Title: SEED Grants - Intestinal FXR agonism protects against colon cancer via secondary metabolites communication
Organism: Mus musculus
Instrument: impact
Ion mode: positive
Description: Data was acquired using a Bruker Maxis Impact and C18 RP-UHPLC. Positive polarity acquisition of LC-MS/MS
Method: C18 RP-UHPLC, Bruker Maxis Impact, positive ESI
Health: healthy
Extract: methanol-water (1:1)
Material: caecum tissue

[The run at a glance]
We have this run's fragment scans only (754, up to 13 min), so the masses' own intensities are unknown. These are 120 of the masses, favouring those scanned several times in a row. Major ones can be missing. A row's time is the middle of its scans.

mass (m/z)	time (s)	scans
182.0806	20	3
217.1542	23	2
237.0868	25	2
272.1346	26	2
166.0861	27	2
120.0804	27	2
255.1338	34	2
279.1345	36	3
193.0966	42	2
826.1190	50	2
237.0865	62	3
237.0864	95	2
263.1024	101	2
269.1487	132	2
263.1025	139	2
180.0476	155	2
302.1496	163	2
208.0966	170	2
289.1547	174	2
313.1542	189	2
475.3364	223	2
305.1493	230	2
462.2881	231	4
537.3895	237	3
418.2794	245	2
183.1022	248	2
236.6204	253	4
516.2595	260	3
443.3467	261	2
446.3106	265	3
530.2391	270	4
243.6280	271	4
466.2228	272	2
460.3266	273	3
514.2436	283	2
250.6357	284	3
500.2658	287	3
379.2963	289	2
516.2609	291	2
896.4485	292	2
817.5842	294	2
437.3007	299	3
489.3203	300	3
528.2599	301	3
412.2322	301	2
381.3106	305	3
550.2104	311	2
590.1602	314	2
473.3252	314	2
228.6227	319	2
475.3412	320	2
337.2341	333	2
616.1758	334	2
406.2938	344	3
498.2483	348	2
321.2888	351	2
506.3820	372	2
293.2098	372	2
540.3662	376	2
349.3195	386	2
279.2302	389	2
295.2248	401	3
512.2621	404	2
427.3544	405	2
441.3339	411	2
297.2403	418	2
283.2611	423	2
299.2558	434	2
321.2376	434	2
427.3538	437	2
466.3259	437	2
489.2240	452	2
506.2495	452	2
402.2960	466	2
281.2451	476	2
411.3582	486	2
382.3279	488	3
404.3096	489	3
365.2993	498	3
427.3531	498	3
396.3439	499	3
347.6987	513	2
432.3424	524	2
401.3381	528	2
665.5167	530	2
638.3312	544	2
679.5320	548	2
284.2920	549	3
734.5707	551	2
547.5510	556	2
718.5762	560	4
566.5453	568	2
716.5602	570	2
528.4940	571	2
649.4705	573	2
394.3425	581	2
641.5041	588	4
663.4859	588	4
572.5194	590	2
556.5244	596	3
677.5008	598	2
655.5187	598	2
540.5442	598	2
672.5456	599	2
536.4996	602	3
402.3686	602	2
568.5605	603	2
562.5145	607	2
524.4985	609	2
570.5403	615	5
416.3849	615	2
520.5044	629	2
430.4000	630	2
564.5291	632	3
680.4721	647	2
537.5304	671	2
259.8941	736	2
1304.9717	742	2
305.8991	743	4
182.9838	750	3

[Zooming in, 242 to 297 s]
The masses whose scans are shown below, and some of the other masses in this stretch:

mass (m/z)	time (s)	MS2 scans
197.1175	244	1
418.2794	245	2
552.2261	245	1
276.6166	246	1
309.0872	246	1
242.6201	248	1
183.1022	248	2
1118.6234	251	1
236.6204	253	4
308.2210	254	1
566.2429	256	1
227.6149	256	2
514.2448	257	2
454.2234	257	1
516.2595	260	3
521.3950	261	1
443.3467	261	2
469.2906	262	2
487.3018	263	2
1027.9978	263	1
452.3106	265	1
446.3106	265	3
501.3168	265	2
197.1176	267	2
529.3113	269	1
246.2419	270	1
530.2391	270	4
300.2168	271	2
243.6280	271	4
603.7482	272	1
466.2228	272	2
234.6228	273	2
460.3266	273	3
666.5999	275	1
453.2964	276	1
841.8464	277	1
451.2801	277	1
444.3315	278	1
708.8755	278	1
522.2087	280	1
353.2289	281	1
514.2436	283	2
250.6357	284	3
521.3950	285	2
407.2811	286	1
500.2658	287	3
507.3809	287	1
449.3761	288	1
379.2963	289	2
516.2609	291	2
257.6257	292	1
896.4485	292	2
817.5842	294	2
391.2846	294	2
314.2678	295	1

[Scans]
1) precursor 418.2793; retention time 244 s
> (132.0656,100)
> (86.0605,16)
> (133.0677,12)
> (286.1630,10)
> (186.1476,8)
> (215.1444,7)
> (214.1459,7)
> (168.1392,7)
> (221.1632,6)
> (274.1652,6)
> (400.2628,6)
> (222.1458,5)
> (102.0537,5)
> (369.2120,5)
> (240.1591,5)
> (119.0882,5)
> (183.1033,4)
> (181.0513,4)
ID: Ion formula probably C21H40NO7+. This scan alone may not settle the call.
Assigned peaks: 86.0605 C4H8NO+; 102.0537 C4H8NO2+; 132.0656 C5H10NO3+; 168.1392 C10H18NO+; 186.1476 C10H20NO2+; 215.1444 C15H19O+; 222.1458 C13H20NO2+; 240.1591 C13H22NO3+ loss of C8H18O4; 274.1652 C13H24NO5+ loss of C8H16O2; 286.1630 C14H24NO5+ loss of C7H16O2; 400.2628 C21H38NO6+ loss of H2O

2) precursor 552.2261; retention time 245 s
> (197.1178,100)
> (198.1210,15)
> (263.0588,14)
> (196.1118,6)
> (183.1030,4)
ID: Ion formula probably C23H38NO14+. This scan alone may not settle the call.
Assigned peaks: 196.1118 C14H14N+; 197.1178 C11H17O3+; 263.0588 C6H15O11+

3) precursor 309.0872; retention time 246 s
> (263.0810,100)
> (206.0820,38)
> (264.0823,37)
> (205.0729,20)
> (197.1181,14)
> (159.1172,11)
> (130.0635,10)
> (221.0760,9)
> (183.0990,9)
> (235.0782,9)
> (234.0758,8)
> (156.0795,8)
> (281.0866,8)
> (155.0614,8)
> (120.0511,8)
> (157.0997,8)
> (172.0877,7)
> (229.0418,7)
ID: Composition C17H13N2O4+; not identified further. This scan alone may not settle the call.

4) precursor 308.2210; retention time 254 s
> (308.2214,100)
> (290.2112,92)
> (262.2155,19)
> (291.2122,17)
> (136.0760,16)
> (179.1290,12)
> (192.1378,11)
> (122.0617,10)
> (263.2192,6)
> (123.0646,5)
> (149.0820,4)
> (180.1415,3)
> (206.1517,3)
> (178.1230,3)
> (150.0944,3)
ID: Likely formula C18H29NO3 ([M+H]+, ion C18H30NO3+).
Assigned peaks: 136.0760 C8H10NO+ loss of C10H20O2; 192.1378 C12H18NO+ loss of C6H12O2; 262.2155 C17H28NO+ loss of CH2O2; 290.2112 C18H28NO2+ loss of H2O; 308.2214 precursor

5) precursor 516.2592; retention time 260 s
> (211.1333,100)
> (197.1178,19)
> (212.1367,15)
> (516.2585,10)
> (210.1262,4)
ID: Ion formula probably C28H38NO8+. This scan alone may not settle the call.
Assigned peaks: 197.1178 C11H17O3+; 210.1262 C15H16N+; 211.1333 C12H19O3+; 516.2585 precursor

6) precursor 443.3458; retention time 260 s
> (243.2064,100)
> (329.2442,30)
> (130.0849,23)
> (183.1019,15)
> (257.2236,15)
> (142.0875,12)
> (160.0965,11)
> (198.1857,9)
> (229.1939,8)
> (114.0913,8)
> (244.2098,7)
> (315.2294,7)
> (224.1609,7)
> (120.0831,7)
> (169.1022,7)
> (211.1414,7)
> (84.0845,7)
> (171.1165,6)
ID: Ranked ion formulas (unconfirmed): C24H47N2O5+, score 0.40. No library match.

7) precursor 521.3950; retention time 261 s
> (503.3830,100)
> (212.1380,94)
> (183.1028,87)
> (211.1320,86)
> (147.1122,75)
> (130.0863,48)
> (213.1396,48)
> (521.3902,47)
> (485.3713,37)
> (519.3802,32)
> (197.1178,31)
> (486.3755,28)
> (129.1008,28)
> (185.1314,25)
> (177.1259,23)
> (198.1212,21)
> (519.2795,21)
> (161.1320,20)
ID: Likely Lys-CDCA, CC(CCC(=O)NC(CCCCN)C(=O)O)C1CCC2C3C(O)CC4CC(O)CCC4(C)C3CCC12C or a close isomer (C30H52N2O5, [M+H]+). Likely class: Steroids and steroid derivatives.
Assigned peaks: 129.1008 C6H13N2O+; 130.0863 C6H12NO2+; 147.1122 C6H15N2O2+; 161.1320 C12H17+; 177.1259 C12H17O+; 185.1314 C14H17+; 197.1178 C11H17O3+; 211.1320 C12H19O3+; 213.1396 C14H17N2+; 485.3713 C30H49N2O3+ loss of 2 H2O; 503.3830 C30H51N2O4+ loss of H2O; 521.3902 precursor

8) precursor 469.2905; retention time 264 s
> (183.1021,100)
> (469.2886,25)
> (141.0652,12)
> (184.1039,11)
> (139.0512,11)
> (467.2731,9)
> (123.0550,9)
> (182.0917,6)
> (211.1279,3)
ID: Ion formula probably C29H41O5+. This ion alone may not settle the call.
Assigned peaks: 183.1021 C10H15O3+; 469.2886 precursor

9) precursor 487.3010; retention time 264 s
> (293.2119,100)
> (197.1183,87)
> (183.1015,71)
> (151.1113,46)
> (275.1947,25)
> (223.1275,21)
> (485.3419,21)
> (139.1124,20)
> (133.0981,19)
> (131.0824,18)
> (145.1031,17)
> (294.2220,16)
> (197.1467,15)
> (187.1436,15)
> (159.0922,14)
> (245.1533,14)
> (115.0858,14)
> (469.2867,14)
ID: Ion formula probably C29H43O6+. This scan alone may not settle the call.
Assigned peaks: 139.1124 C9H15O+; 151.1113 C10H15O+; 183.1015 C10H15O3+; 197.1183 C11H17O3+; 245.1533 C16H21O2+; 293.2119 C18H29O3+ loss of C11H14O3

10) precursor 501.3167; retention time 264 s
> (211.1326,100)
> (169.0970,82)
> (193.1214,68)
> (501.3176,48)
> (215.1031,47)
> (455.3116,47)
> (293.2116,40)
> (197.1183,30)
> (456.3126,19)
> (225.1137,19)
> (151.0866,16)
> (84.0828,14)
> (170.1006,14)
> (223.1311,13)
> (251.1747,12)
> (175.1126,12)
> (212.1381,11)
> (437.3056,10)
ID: Neutral losses: CH2O2 to 455.3116. Ranked ion formulas (unconfirmed): C25H45N2O8+, score 0.32. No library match.

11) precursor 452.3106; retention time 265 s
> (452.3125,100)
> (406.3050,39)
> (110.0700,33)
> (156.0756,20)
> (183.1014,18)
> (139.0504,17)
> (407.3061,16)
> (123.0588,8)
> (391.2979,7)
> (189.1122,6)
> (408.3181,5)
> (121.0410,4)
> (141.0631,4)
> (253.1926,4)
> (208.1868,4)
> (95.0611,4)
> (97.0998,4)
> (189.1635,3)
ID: Likely formula C24H41N3O5 ([M+H]+, ion C24H42N3O5+). This scan alone may not settle the call.
Assigned peaks: 95.0611 C5H7N2+; 97.0998 C7H13+; 110.0700 C5H8N3+; 139.0504 C6H7N2O2+; 156.0756 C6H10N3O2+; 183.1014 C10H15O3+; 189.1122 C9H17O4+; 189.1635 C14H21+; 253.1926 C14H25N2O2+ loss of C10H17NO3; 391.2979 C23H39N2O3+ loss of CH3NO2; 406.3050 C23H40N3O3+ loss of CH2O2; 408.3181 C23H42N3O3+ loss of CO2; 452.3125 precursor

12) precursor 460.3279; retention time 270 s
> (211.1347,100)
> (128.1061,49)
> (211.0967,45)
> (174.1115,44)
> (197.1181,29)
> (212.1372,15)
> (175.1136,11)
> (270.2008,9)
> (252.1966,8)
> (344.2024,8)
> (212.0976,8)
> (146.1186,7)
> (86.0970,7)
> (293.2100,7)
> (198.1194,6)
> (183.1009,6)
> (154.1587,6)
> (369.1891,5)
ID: Low-mass fragments fit 154.1587 C10H20N+, 146.1186 C7H16NO2+, 86.0970 C5H12N+. No confident formula. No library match.

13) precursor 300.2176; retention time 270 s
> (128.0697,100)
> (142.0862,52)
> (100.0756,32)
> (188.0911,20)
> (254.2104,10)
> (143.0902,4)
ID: Likely formula C16H29NO4 ([M+H]+, ion C16H30NO4+). Likely class: Carboxylic acids and derivatives.
Ranked candidates for C16H29NO4 [M+H]+: 4-(2-ethylhexoxy)-4-oxo-2-pyrrolidin-1-ylbutanoic acid, CCCCC(CC)COC(=O)CC(C(=O)O)N1CCCC1 (0.22); CCCCC(CC)COC(=O)CCN1CCCC1C(=O)O (in silico) (0.08); not listed (0.70)
Assigned peaks: 100.0756 C5H10NO+; 128.0697 C6H10NO2+ loss of C10H20O2; 142.0862 C7H12NO2+ loss of C9H18O2; 188.0911 C8H14NO4+ loss of C8H16; 254.2104 C15H28NO2+ loss of CH2O2

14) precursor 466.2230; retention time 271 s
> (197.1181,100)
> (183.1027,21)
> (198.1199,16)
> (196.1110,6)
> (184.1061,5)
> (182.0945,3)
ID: Ion formula probably C30H29N2O3+. What was isolated is the M+1 isotope of that ion.

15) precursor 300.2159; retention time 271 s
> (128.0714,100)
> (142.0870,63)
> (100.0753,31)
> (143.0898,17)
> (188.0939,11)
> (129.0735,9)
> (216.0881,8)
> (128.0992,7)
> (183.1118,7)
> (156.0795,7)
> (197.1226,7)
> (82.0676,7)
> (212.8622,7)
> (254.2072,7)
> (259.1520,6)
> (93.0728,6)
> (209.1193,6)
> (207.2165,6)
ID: Likely formula C16H29NO4 ([M+H]+, ion C16H30NO4+).
Assigned peaks: 100.0753 C5H10NO+; 128.0714 C6H10NO2+ loss of C10H20O2; 142.0870 C7H12NO2+ loss of C9H18O2; 156.0795 C11H10N+

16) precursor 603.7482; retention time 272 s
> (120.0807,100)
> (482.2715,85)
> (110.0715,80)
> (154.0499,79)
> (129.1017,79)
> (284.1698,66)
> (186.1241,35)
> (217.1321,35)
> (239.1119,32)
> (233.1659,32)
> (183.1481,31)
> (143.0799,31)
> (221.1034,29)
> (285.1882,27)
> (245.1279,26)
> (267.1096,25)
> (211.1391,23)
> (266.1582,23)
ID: No confident formula. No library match.

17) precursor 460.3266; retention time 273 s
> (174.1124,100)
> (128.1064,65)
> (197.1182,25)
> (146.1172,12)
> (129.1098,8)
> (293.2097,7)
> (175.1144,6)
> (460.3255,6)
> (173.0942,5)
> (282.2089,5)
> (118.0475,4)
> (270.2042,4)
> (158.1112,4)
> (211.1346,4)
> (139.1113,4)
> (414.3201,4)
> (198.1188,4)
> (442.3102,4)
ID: No confident formula. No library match.

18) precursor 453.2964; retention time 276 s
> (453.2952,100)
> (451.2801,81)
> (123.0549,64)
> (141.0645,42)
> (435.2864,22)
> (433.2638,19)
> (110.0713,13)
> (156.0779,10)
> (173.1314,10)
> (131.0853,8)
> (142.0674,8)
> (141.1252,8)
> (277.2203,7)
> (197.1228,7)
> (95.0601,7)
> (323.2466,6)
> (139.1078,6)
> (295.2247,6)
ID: Ion formula probably C29H41O4+. This ion alone may not settle the call.

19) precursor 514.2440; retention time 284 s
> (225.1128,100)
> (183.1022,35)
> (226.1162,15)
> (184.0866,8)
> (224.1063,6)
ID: Ranked ion formulas (unconfirmed): C28H36NO8+, score 0.11. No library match.

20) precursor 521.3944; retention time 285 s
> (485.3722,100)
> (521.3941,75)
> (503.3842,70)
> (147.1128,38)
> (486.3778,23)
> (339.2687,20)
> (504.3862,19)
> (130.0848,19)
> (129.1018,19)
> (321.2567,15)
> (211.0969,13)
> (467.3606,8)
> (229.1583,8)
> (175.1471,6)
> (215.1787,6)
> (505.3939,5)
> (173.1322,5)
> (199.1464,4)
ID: Lys-DCA, C30H52N2O5, [M+H]+, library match (level 2). SMILES CC(CCC(=O)NC(CCCCN)C(=O)O)C1CCC2C3CCC4CC(O)CCC4(C)C3CC(O)C12C The spectrum does not separate it from Lys-CDCA (CC(CCC(=O)NC(CCCCN)C(=O)O)C1CCC2C3C(O)CC4CC(O)CCC4(C)C3CCC12C).
Assigned peaks: 129.1018 C6H13N2O+; 130.0848 C6H12NO2+; 147.1128 C6H15N2O2+; 175.1471 C13H19+; 199.1464 C15H19+; 215.1787 C16H23+; 229.1583 C16H21O+; 467.3606 C30H47N2O2+ loss of 3 H2O; 485.3722 C30H49N2O3+ loss of 2 H2O; 503.3842 C30H51N2O4+ loss of H2O; 521.3941 precursor

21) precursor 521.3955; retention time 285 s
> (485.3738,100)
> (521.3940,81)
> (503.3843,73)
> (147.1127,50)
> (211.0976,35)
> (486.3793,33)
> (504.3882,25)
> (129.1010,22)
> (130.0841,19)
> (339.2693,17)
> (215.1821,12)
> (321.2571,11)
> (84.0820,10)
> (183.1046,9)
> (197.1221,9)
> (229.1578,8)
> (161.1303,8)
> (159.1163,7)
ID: Likely formula C30H52N2O5 ([M+H]+, ion C30H53N2O5+).
Ranked candidates for C30H52N2O5 [M+H]+: CC(CCC(=O)NC(CCCCN)C(=O)O)C1CCC2C3C(O)CC4CCCCC4(C)C3CC(O)C12C (in silico) (0.14); Lys-DCA, CC(CCC(=O)NC(CCCCN)C(=O)O)C1CCC2C3CCC4CC(O)CCC4(C)C3CC(O)C12C (0.07); CC(CCC(=O)NCCCCC(N)C(=O)O)C1CCC2C3C(O)CC4CC(O)CCC4(C)C3CCC12C (in silico) (0.05); not listed (0.74)
Assigned peaks: 84.0820 C5H10N+; 129.1010 C6H13N2O+; 130.0841 C6H12NO2+; 147.1127 C6H15N2O2+; 159.1163 C12H15+; 161.1303 C12H17+; 229.1578 C16H21O+; 485.3738 C30H49N2O3+ loss of 2 H2O; 503.3843 C30H51N2O4+ loss of H2O; 521.3940 precursor

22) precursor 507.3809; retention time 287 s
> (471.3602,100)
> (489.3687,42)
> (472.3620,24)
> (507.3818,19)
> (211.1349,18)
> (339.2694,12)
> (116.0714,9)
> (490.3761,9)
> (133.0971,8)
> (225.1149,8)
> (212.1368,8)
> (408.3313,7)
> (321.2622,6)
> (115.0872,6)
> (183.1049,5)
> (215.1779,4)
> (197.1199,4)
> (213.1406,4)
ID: Likely formula C29H50N2O5 ([M+H]+, ion C29H51N2O5+). Likely class: Steroids and steroid derivatives.
Ranked candidates for C29H50N2O5 [M+H]+: CC(CCC(=O)NCCCC(N)C(=O)O)C1CCC2C3CC(O)C4CC(O)CCC4(C)C3CCC12C (in silico) (0.05); Ornithine-DCA, CC(CCC(=O)NC(CCCN)C(=O)O)C1CCC2C3CCC4CC(O)CCC4(C)C3CC(O)C12C (in silico) (0.03); CC(CCC(=O)NCCCC(N)C(=O)O)C1CCC2C3CCC4CC(O)CCC4(C)C3CC(O)C12C (in silico) (0.03); not listed (0.89)
Assigned peaks: 115.0872 C5H11N2O+; 116.0714 C5H10NO2+; 133.0971 C5H13N2O2+; 321.2622 C17H37O5+ loss of C12H14N2; 471.3602 C29H47N2O3+ loss of 2 H2O; 489.3687 C29H49N2O4+ loss of H2O; 507.3818 precursor

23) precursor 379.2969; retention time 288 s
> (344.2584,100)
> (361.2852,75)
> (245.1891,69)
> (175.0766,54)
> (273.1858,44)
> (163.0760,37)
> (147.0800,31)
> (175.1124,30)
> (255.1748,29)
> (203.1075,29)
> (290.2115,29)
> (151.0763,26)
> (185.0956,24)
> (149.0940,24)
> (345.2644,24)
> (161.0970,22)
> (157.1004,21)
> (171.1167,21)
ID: Ion formula probably C22H39N2O3+.
Assigned peaks: 147.0800 C10H11O+; 149.0940 C10H13O+; 151.0763 C9H11O2+; 157.1004 C12H13+; 161.0970 C11H13O+; 163.0760 C10H11O2+; 171.1167 C13H15+; 175.1124 C12H15O+; 185.0956 C13H13O+; 203.1075 C13H15O2+; 245.1891 C17H25O+ loss of C5H14N2O2; 290.2115 C18H28NO2+ loss of C4H11NO; 344.2584 C22H34NO2+ loss of H2O + NH3; 361.2852 C22H37N2O2+ loss of H2O

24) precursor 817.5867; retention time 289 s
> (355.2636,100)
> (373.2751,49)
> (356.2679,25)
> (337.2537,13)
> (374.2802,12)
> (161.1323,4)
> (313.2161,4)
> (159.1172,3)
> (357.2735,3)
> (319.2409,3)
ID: Composition C48H81O10+; not identified further. This scan alone may not settle the call.
Assigned peaks: 355.2636 C24H35O2+; 373.2751 C24H37O3+

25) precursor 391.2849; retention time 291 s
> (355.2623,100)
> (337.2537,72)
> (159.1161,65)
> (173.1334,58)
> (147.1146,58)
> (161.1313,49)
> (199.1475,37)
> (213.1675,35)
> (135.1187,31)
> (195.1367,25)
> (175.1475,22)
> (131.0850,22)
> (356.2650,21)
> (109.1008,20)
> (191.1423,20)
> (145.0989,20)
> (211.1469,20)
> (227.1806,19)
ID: Likely formula C24H38O4 ([M+H]+, ion C24H39O4+). Likely class: Steroids and steroid derivatives.
Ranked candidates: CC(CCC(=O)O)C1CCC2C3CC(=O)C4CC(O)CCC4(C)C3CCC12C as [M+H]+ (0.16); 3beta,7beta-Dihydroxychol-5-en-24-oic Acid, CC(CCC(=O)O)C1CCC2C3C(O)C=C4CC(O)CCC4(C)C3CCC12C as [M+H]+ (0.06); Muricholic acid, CC(CCC(=O)O)C1CCC2C3C(O)C(O)C4CC(O)CCC4(C)C3CCC12C as [M+H-H2O]+ (0.04); 12alpha-hydroxy-3-oxo-5beta-cholan-24-oate, CC(CCC(=O)O)C1CCC2C3CCC4CC(=O)CCC4(C)C3CC(O)C12C as [M+H]+ (0.04); not listed (0.70)
Assigned peaks: 109.1008 C8H13+; 131.0850 C10H11+; 145.0989 C11H13+; 147.1146 C11H15+; 159.1161 C12H15+; 161.1313 C12H17+; 173.1334 C13H17+; 175.1475 C13H19+; 191.1423 C13H19O+; 195.1367 C12H19O2+ loss of C12H20O2; 199.1475 C15H19+ loss of C9H20O4; 211.1469 C16H19+; 227.1806 C17H23+ loss of C7H16O4; 337.2537 C24H33O+ loss of 3 H2O; 355.2623 C24H35O2+ loss of 2 H2O

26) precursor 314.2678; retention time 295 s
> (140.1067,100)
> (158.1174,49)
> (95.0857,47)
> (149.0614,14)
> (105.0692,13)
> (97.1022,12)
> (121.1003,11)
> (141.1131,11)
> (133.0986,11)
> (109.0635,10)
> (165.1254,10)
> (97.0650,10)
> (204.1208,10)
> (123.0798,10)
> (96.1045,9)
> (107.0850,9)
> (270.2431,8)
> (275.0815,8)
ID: Ion formula probably C18H36NO3+.
Assigned peaks: 95.0857 C7H11+; 97.0650 C6H9O+; 97.1022 C7H13+; 105.0692 C8H9+; 107.0850 C8H11+; 109.0635 C7H9O+; 121.1003 C9H13+; 123.0798 C8H11O+; 133.0986 C10H13+; 140.1067 C8H14NO+ loss of C10H22O2; 158.1174 C8H16NO2+ loss of C10H20O; 165.1254 C11H17O+; 270.2431 C16H32NO2+ loss of C2H4O

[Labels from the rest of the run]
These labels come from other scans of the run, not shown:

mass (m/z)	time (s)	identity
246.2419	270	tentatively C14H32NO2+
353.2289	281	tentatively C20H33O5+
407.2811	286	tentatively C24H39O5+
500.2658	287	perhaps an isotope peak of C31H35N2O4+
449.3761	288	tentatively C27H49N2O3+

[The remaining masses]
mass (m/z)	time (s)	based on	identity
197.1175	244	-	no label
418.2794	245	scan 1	tentatively C21H40NO7+
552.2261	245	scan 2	tentatively C23H38NO14+
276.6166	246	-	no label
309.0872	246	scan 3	probably C17H13N2O4+
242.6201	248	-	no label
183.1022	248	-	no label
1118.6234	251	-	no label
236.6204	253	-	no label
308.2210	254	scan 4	probably C18H29NO3 [M+H]+
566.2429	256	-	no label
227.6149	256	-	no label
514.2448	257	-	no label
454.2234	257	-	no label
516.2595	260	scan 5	tentatively C28H38NO8+
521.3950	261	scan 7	likely Lys-CDCA or an isomer, C30H52N2O5 [M+H]+
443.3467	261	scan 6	no label
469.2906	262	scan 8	tentatively C29H41O5+
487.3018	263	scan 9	tentatively C29H43O6+
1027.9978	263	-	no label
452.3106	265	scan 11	probably C24H41N3O5 [M+H]+
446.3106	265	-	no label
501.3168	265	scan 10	no label
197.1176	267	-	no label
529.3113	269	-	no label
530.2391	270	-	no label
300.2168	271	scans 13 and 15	probably C16H29NO4 [M+H]+
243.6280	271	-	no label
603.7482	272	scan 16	no label
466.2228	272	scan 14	perhaps an isotope peak of C30H29N2O3+
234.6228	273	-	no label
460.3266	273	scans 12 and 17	no label
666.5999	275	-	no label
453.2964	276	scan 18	tentatively C29H41O4+
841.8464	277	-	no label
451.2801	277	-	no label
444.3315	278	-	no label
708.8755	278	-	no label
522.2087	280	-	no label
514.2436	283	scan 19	no label
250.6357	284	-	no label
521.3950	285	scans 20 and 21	putatively Lys-DCA or an isomer, C30H52N2O5 [M+H]+
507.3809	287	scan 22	probably C29H50N2O5 [M+H]+
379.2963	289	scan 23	tentatively C22H39N2O3+
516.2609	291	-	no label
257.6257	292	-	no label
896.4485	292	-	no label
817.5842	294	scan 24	probably C48H81O10+
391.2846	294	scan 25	probably C24H38O4 [M+H]+
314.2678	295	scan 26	tentatively C18H36NO3+